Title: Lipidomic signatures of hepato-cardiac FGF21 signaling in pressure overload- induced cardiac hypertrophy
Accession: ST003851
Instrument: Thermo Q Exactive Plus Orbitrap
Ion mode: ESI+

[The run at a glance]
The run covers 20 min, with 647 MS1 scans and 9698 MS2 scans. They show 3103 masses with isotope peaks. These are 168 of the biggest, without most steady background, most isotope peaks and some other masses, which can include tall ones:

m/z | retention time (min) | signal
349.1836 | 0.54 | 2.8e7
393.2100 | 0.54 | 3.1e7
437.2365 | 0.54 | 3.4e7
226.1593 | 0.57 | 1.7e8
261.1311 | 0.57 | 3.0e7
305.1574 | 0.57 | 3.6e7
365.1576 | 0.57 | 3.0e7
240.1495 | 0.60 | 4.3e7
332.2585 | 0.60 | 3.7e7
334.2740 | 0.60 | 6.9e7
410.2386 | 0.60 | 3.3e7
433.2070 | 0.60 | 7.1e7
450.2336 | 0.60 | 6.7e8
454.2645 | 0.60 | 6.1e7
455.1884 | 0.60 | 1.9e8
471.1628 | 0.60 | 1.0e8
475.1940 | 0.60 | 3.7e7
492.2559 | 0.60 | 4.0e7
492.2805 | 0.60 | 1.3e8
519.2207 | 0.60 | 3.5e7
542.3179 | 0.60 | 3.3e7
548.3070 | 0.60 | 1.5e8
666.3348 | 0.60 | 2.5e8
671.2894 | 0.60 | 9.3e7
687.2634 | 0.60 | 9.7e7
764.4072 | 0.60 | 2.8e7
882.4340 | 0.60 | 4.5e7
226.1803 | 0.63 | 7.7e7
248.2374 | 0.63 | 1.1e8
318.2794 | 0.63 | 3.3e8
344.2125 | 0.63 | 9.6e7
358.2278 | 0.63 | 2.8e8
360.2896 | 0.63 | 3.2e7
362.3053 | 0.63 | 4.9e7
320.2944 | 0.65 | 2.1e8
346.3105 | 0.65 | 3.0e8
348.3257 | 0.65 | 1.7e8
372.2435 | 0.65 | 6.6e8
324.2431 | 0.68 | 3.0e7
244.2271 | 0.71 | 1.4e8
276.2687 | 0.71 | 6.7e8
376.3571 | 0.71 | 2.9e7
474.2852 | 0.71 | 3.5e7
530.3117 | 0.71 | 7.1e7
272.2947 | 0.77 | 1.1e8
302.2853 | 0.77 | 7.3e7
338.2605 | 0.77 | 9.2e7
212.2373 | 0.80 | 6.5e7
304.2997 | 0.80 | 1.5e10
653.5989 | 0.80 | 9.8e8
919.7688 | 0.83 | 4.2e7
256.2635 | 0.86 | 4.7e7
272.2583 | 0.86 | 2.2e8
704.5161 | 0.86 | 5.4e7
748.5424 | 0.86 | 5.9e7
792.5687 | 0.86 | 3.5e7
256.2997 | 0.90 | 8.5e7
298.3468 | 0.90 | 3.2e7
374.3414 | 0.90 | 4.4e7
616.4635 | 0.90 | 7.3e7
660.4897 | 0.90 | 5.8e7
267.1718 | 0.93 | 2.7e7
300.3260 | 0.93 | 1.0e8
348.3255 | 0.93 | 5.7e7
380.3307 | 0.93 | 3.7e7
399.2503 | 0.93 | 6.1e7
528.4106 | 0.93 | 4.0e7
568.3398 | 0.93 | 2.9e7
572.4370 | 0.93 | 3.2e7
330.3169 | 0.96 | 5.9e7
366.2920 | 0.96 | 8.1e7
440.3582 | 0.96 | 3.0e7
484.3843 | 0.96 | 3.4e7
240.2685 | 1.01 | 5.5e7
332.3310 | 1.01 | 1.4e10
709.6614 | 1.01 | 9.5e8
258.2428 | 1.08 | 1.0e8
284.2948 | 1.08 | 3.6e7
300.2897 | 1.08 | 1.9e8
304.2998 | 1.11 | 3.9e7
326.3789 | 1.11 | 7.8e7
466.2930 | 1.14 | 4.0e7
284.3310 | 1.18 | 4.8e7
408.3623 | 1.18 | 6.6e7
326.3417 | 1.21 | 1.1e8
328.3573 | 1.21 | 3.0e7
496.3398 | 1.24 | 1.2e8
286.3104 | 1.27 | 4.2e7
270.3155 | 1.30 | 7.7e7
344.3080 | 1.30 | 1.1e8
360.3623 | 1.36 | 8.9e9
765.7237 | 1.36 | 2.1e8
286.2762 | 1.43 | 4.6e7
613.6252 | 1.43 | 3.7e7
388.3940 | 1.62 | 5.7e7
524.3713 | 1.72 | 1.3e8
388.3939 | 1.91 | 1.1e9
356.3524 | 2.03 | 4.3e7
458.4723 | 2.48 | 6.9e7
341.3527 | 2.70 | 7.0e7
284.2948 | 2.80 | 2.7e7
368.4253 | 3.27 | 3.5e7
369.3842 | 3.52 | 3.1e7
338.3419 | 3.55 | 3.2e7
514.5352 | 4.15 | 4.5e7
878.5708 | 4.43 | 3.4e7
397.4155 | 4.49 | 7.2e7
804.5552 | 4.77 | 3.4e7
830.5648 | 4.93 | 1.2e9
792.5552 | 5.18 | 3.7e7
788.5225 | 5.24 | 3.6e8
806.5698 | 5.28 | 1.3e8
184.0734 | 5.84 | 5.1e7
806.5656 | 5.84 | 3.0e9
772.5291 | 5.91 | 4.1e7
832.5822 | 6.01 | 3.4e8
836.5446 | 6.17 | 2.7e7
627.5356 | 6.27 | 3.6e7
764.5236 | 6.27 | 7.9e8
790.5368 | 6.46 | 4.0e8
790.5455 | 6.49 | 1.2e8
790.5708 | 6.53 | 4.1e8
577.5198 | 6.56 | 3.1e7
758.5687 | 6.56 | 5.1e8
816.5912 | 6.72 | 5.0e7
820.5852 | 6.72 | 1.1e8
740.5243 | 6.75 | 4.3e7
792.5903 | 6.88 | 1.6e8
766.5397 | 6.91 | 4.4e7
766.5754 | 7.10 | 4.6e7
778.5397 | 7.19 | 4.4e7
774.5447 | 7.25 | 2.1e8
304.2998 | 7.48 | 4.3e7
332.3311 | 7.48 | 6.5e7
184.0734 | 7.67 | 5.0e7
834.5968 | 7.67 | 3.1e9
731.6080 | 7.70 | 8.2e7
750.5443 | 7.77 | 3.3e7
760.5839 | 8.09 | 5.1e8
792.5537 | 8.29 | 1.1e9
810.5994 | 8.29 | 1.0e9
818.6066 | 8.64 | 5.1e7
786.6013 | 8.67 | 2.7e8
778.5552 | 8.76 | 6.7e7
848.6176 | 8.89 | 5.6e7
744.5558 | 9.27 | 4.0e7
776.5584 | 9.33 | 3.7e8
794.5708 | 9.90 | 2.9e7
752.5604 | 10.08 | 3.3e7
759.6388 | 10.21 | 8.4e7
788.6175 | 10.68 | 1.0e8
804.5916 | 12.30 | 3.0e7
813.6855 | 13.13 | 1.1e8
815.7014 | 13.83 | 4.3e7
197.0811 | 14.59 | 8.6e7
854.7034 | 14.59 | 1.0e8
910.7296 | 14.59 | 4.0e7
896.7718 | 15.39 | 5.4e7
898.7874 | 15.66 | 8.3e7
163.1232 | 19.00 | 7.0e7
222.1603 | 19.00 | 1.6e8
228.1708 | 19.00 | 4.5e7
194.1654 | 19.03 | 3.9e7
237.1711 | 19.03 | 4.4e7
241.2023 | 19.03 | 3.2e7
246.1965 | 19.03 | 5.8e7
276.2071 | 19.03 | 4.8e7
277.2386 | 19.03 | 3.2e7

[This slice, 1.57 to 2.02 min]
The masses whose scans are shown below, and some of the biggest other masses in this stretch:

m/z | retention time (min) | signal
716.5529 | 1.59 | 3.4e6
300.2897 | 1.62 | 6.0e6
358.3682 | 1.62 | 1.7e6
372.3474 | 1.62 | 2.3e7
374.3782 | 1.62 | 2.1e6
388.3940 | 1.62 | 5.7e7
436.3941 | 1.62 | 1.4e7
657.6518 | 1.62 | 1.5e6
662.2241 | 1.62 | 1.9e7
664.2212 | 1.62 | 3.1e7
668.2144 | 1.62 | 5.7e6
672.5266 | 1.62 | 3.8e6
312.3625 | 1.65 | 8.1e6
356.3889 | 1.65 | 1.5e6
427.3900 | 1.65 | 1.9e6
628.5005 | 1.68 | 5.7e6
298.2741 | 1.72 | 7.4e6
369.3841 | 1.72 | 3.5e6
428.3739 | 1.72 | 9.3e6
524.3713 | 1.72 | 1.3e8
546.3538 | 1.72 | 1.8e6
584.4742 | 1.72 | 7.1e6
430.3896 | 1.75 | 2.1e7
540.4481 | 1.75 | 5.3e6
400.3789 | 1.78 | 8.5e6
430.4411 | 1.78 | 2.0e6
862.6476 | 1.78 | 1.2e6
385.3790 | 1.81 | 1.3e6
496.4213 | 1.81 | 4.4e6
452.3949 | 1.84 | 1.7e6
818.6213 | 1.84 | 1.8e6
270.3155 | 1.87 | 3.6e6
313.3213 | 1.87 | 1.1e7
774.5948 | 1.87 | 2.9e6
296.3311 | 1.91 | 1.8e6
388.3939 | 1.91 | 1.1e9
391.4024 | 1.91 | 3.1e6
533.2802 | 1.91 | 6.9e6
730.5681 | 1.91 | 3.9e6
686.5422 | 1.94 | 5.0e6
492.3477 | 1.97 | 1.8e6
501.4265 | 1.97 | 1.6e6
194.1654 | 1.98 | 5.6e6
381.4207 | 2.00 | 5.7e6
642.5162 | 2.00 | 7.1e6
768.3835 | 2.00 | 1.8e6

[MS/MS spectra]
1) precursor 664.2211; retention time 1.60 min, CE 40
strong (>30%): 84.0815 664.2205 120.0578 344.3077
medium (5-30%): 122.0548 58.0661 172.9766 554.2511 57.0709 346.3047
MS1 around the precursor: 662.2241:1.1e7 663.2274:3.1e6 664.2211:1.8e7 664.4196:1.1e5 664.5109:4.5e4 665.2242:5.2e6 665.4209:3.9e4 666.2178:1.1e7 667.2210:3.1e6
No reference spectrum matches. No confident formula. Low-mass fragments fit 84.0815 C5H10N+, 58.0661 C3H8N+, 57.0709 C4H9+. Commonly read as 84.0815 (lysine or pipecolate immonium), though other structures fit.

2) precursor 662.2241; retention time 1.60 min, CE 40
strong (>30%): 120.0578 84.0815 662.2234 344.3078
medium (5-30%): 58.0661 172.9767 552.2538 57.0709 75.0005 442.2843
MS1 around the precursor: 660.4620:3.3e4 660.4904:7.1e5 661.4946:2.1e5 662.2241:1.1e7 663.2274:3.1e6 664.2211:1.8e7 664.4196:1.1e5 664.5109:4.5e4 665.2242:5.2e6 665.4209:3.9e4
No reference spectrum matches. No confident formula. Low-mass fragments fit 84.0815 C5H10N+, 58.0661 C3H8N+, 57.0709 C4H9+. Commonly read as 84.0815 (lysine or pipecolate immonium), though other structures fit.

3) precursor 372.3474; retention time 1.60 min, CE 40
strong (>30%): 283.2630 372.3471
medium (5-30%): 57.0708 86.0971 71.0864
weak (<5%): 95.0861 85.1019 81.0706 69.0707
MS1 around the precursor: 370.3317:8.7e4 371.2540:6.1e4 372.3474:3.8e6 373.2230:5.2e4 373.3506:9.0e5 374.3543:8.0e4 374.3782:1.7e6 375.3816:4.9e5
The ion is C22H46NO3+.

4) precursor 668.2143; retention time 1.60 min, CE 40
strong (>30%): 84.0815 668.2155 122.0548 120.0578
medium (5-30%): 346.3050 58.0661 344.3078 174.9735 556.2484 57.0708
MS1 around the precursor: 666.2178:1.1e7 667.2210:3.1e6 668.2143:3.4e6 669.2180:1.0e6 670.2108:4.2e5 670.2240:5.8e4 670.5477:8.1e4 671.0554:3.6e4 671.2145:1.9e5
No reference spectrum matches. No confident formula. Low-mass fragments fit 84.0815 C5H10N+, 58.0661 C3H8N+, 57.0708 C4H9+. Commonly read as 84.0815 (lysine or pipecolate immonium), though other structures fit.

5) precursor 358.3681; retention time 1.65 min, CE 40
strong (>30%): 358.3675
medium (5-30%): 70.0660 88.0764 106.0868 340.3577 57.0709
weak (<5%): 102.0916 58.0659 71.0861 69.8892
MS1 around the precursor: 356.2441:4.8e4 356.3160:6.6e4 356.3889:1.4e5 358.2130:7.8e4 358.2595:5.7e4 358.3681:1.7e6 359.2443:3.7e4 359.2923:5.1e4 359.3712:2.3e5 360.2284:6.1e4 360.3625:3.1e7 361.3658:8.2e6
C22H47NO2, [M+H]+: Stearyldiethanolamine or an isomer (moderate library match). CCCCCCCCCCCCCCCCCCN(CCO)CCO Chain isomers are possible. Compound class: Organic nitrogen compounds / Organonitrogen compounds.
Peak assignments:
  358.3675 C22H48NO2+ precursor
  106.0868 C4H12NO2+
  102.0916 C5H12NO+
  88.0764 C4H10NO+
  71.0861 C5H11+
  70.0660 C4H8N+
  58.0659 C3H8N+
  57.0709 C4H9+

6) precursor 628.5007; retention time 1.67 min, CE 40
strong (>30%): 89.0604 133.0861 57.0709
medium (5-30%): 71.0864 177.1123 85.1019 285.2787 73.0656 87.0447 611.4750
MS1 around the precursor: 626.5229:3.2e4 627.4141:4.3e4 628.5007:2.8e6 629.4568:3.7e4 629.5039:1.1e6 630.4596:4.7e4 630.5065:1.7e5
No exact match. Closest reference: Polidocanol, CCCCCCCCCCCCOCCOCCOCCOCCOCCOCCOCCOCCOCCO ([M+NH4]+ 600.4681), shifted by +28.0313 (+C2H4). Likely C32H66O10, observed as [M+NH4]+. Suggests C2H4 more (chain two carbons longer, or two methyls).
Peak assignments:
  611.4750 C32H67O10+ (NH3 lost)
  177.1123 C8H17O4+
  133.0861 C6H13O3+
  89.0604 C4H9O2+
  87.0447 C4H7O2+
  85.1019 C6H13+
  73.0656 C4H9O+
  71.0864 C5H11+
  57.0709 C4H9+

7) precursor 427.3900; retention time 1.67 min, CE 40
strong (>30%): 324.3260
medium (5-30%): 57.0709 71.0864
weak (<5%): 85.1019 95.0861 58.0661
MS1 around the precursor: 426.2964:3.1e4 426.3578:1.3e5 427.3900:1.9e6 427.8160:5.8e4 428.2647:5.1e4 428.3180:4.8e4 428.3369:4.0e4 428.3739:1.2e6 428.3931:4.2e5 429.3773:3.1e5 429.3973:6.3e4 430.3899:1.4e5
The ion is C25H51N2O3+.

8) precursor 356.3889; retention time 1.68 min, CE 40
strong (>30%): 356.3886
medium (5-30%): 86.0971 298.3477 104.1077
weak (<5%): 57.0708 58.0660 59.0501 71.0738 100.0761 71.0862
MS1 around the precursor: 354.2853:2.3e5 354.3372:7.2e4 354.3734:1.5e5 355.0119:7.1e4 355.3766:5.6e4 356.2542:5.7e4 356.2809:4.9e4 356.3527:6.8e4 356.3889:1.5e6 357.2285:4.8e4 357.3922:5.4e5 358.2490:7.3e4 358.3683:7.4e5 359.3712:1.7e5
Ion formula probably C23H50NO+. Estimated probability 0.77.
Peak assignments:
  356.3886 C23H50NO+ precursor
  298.3477 C20H44N+ (C3H6O lost)
  104.1077 C5H14NO+
  86.0971 C5H12N+
  71.0862 C5H11+
  59.0501 C3H7O+
  58.0660 C3H8N+
  57.0708 C4H9+

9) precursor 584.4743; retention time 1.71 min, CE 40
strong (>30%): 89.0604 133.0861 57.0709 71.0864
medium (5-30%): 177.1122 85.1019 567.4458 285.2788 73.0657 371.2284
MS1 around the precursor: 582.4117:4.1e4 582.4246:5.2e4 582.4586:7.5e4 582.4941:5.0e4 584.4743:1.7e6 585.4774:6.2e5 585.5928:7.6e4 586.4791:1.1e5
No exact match. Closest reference: Polidocanol, CCCCCCCCCCCCOCCOCCOCCOCCOCCOCCOCCOCCOCCO ([M+NH4]+ 600.4681), shifted by -15.9949 (-O). Likely C30H62O9, observed as [M+NH4]+. Likely change: one oxygen fewer (a deoxy form).
Peak assignments:
  285.2788 C18H37O2+
  177.1122 C8H17O4+
  133.0861 C6H13O3+
  89.0604 C4H9O2+
  85.1019 C6H13+
  73.0657 C4H9O+
  71.0864 C5H11+
  57.0709 C4H9+

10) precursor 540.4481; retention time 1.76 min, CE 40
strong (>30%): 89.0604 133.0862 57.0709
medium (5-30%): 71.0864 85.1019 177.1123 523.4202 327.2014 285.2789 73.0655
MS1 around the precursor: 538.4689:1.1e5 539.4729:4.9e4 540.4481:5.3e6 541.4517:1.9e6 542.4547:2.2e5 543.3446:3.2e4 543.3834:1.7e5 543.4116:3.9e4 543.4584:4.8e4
Likely formula C28H58O8 ([M+NH4]+, ion C28H62NO8+). Estimated probability 0.98. Class: Organooxygen compounds.
Peak assignments:
  327.2014 C14H31O8+
  285.2789 C18H37O2+
  85.1019 C6H13+
  73.0655 C4H9O+
  71.0864 C5H11+
  57.0709 C4H9+
Chance of each structure for C28H58O8 [M+NH4]+:
  CCCCCCCCCCCCCCOCCOCCOCCOCCOCCOCCOCCO: 0.48
  not listed: 0.52

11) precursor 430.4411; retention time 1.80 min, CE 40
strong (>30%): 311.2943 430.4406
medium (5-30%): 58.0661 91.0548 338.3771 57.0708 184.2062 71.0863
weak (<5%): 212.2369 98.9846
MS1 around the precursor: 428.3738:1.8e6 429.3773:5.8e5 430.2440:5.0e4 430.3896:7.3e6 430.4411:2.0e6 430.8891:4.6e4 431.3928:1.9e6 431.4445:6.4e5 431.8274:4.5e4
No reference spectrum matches. No confident formula. Low-mass fragments fit 91.0548 C7H7+, 71.0863 C5H11+, 58.0661 C3H8N+, 57.0708 C4H9+. Commonly read as 91.0548 (benzyl or tropylium), though other structures fit. The spectrum may be mixed.

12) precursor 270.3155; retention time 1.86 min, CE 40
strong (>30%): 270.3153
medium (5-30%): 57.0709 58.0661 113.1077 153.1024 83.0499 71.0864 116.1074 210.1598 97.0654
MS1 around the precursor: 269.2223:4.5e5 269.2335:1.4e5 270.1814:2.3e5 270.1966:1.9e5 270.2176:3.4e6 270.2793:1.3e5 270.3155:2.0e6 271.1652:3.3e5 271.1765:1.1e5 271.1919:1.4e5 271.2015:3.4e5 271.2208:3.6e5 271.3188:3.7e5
Ion formula probably C18H40N+. The spectrum may be mixed.

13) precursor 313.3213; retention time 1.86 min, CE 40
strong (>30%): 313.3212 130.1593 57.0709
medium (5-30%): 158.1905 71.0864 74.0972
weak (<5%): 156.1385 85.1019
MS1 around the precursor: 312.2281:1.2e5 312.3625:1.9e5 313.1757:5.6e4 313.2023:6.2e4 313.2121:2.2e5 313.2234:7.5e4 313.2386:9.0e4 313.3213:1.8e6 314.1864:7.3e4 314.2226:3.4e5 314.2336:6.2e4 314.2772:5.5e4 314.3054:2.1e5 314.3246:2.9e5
Likely formula C19H40N2O ([M+H]+, ion C19H41N2O+). Estimated probability 0.97.
Peak assignments:
  313.3212 C19H41N2O+ precursor
  158.1905 C10H24N+
  156.1385 C9H18NO+
  130.1593 C8H20N+
  74.0972 C4H12N+
  71.0864 C5H11+
  57.0709 C4H9+
Chance of each structure for C19H40N2O [M+H]+:
  1-decyl-3-octylurea, CCCCCCCCCCNC(=O)NCCCCCCCC: 0.50
  not listed: 0.50

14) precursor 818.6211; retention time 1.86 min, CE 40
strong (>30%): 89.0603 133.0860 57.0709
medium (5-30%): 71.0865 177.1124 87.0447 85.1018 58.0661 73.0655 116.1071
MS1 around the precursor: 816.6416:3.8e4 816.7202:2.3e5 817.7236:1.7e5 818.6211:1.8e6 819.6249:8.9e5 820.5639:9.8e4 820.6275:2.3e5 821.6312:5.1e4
Tentatively CCCCCCCCCCCCCCCOCCOCCOCCOCCOCCOCCOCCOCCOCCOCCOCCOCCOCCO or a related isomer (C41H84O14, [M+NH4]+). Estimated probability 0.50. Class: Organooxygen compounds.
Peak assignments:
  177.1124 C8H17O4+
  133.0860 C6H13O3+
  89.0603 C4H9O2+
  87.0447 C4H7O2+
  85.1018 C6H13+
  73.0655 C4H9O+
  71.0865 C5H11+
  57.0709 C4H9+

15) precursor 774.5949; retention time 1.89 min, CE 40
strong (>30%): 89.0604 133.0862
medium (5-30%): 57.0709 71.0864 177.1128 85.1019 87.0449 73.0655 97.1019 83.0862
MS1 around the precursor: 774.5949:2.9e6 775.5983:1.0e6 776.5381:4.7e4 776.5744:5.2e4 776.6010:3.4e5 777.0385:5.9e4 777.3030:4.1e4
Likely formula C39H80O13 ([M+NH4]+, ion C39H84NO13+). Estimated probability 0.96. Class: Organooxygen compounds.
Peak assignments:
  177.1128 C8H17O4+
  133.0862 C6H13O3+
  97.1019 C7H13+
  89.0604 C4H9O2+
  87.0449 C4H7O2+
  85.1019 C6H13+
  83.0862 C6H11+
  73.0655 C4H9O+
  71.0864 C5H11+
  57.0709 C4H9+
Chance of each structure for C39H80O13 [M+NH4]+:
  CCCCCCCCCCCCCCCOCCOCCOCCOCCOCCOCCOCCOCCOCCOCCOCCOCCO: 0.49
  not listed: 0.51

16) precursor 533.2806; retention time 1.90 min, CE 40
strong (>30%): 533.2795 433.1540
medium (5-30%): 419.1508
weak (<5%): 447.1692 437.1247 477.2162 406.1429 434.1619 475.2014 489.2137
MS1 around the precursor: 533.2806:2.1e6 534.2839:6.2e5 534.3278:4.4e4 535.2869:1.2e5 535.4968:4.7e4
Ion formula probably C35H37N2O3+. The call may need more than this one scan.

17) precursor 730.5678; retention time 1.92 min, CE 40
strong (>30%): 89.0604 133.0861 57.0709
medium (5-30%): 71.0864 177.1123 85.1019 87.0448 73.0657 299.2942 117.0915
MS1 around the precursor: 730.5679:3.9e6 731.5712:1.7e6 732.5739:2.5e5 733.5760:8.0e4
Ion formula probably C37H80NO12+. Estimated probability 0.58.
Peak assignments:
  177.1123 C8H17O4+
  133.0861 C6H13O3+
  117.0915 C6H13O2+
  89.0604 C4H9O2+
  87.0448 C4H7O2+
  85.1019 C6H13+
  73.0657 C4H9O+
  71.0864 C5H11+
  57.0709 C4H9+
Chance of each structure for C37H76O12 [M+NH4]+:
  CCCCCCCCCCCCCCCOCCOCCOCCOCCOCCOCCOCCOCCOCCOCCOCCO: 0.50
  not listed: 0.50

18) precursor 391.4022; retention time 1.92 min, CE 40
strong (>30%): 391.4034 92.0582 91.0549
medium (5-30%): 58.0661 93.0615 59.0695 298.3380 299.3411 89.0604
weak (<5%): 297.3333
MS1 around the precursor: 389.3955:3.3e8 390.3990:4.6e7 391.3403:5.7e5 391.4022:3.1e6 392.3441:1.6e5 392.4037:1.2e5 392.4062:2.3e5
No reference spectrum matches. No confident formula. Low-mass fragments fit 91.0549 C7H7+, 89.0604 C4H9O2+, 58.0661 C3H8N+. Commonly read as 91.0549 (benzyl or tropylium), 89.0604 (polyethylene glycol unit), though other structures fit.

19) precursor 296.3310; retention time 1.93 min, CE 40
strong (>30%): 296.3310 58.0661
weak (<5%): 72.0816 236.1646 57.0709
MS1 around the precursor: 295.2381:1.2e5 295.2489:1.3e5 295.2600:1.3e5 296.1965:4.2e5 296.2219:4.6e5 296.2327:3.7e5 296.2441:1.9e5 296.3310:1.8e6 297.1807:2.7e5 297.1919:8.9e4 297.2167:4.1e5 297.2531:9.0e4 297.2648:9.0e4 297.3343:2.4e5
Ion formula probably C20H42N+. Estimated probability 0.80.
Peak assignments:
  296.3310 C20H42N+ precursor
  72.0816 C4H10N+
  58.0661 C3H8N+
Chance of each structure for C20H41N [M+H]+:
  N,N-dimethyloctadec-9-en-1-amine, CCCCCCCCC=CCCCCCCCCN(C)C: 0.16
  not listed: 0.84

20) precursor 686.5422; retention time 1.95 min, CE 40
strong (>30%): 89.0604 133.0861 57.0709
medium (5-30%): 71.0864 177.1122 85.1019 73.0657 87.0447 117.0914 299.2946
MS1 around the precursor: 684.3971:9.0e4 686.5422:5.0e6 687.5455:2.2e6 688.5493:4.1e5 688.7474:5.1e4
Tentatively CCCCCCCCCCCCCCCOCCOCCOCCOCCOCCOCCOCCOCCOCCOCCO or a related isomer (C35H72O11, [M+NH4]+). Estimated probability 0.52. Class: Organooxygen compounds.
Peak assignments:
  299.2946 C19H39O2+
  177.1122 C8H17O4+
  133.0861 C6H13O3+
  117.0914 C6H13O2+
  89.0604 C4H9O2+
  87.0447 C4H7O2+
  85.1019 C6H13+
  73.0657 C4H9O+
  71.0864 C5H11+
  57.0709 C4H9+
Chance of each structure for C35H72O11 [M+NH4]+:
  CCCCCCCCCCCCCCCOCCOCCOCCOCCOCCOCCOCCOCCOCCOCCO: 0.40
  not listed: 0.60

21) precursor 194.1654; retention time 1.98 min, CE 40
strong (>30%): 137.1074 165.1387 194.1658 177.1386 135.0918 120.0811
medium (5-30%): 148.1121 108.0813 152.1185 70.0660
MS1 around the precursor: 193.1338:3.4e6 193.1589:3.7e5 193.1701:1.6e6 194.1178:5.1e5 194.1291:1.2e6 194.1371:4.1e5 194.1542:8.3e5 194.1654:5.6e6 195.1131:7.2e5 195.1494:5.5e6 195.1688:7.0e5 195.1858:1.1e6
The ion is C11H20N3+. Estimated probability 0.99.
Peak assignments:
  194.1658 C11H20N3+ precursor
  177.1386 C11H17N2+ (NH3 lost)
  165.1387 C10H17N2+ (CH3N lost)
  152.1185 C8H14N3+ (C3H6 lost)
  148.1121 C10H14N+ (CH6N2 lost)
  137.1074 C8H13N2+ (C3H7N lost)
  120.0811 C8H10N+ (C3H10N2 lost)
  108.0813 C7H10N+ (C4H10N2 lost)
  70.0660 C4H8N+

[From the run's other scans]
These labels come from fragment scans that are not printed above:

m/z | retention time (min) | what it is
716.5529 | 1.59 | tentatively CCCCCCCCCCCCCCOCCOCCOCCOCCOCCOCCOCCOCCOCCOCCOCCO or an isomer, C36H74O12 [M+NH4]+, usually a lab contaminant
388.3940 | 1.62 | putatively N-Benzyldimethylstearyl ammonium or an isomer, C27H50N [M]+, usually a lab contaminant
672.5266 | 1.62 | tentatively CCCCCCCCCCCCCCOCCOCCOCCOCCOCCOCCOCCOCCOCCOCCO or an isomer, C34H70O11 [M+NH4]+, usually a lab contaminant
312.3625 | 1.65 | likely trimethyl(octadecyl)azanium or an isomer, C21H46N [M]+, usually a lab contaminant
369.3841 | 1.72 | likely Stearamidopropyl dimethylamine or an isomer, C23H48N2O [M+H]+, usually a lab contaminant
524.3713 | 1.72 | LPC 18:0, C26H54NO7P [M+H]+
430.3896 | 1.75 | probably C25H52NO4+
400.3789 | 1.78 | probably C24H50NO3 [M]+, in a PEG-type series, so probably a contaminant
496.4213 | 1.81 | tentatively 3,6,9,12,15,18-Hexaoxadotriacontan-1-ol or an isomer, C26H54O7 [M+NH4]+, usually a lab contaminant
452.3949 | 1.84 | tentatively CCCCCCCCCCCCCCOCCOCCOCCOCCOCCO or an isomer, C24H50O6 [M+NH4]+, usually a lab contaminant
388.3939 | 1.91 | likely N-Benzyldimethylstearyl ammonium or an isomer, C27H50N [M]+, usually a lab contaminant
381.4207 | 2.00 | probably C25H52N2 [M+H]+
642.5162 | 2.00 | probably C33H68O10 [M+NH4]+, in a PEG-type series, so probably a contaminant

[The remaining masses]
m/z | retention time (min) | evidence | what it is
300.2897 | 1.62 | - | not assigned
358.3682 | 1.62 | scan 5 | tentatively Stearyldiethanolamine or an isomer, C22H47NO2 [M+H]+, usually a lab contaminant
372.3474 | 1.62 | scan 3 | probably C22H46NO3+
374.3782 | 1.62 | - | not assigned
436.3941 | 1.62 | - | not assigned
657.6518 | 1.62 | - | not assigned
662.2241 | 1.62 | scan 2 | not assigned
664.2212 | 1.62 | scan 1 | not assigned
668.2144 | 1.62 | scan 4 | not assigned
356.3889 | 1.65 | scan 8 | tentatively C23H50NO+
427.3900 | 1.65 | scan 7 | probably C25H51N2O3+
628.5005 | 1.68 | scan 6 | probably C32H66O10 [M+NH4]+, in a PEG-type series, so probably a contaminant
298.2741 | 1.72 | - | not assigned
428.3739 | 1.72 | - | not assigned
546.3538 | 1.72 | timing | probably [M+Na]+ of the molecule that gives 524.3713 (LPC 18:0)
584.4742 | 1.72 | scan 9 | probably C30H62O9 [M+NH4]+, in a PEG-type series, so probably a contaminant
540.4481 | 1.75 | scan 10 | probably C28H58O8 [M+NH4]+, in a PEG-type series, so probably a contaminant
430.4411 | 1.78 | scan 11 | not assigned
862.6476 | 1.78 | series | probably a PEG-type polymer or detergent, in a series 44.026 Da apart in neutral mass
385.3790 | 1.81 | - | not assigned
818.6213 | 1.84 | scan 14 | tentatively CCCCCCCCCCCCCCCOCCOCCOCCOCCOCCOCCOCCOCCOCCOCCOCCOCCOCCO or an isomer, C41H84O14 [M+NH4]+, usually a lab contaminant
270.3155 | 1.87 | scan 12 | tentatively C18H40N+ (the spectrum may be mixed)
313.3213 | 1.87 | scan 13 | probably C19H40N2O [M+H]+
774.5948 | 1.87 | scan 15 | probably C39H80O13 [M+NH4]+, in a PEG-type series, so probably a contaminant
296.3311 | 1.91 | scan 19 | tentatively C20H42N+
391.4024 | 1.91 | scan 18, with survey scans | probably an isotope peak of 388.3939
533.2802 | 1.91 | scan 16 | tentatively C35H37N2O3+
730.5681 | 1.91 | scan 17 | tentatively C37H80NO12+, in a PEG-type series, so probably a contaminant
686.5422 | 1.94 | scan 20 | tentatively CCCCCCCCCCCCCCCOCCOCCOCCOCCOCCOCCOCCOCCOCCOCCO or an isomer, C35H72O11 [M+NH4]+, usually a lab contaminant
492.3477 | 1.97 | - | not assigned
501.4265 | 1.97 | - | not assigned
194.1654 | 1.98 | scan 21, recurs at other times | C11H20N3+ (perhaps background, or a peak's tail)
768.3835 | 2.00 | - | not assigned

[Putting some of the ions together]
- At 1.72 min, 2 masses probably come from one molecule, LPC 18:0 (C26H54NO7P): 524.3713 [M+H]+ and 546.3538 [M+Na]+.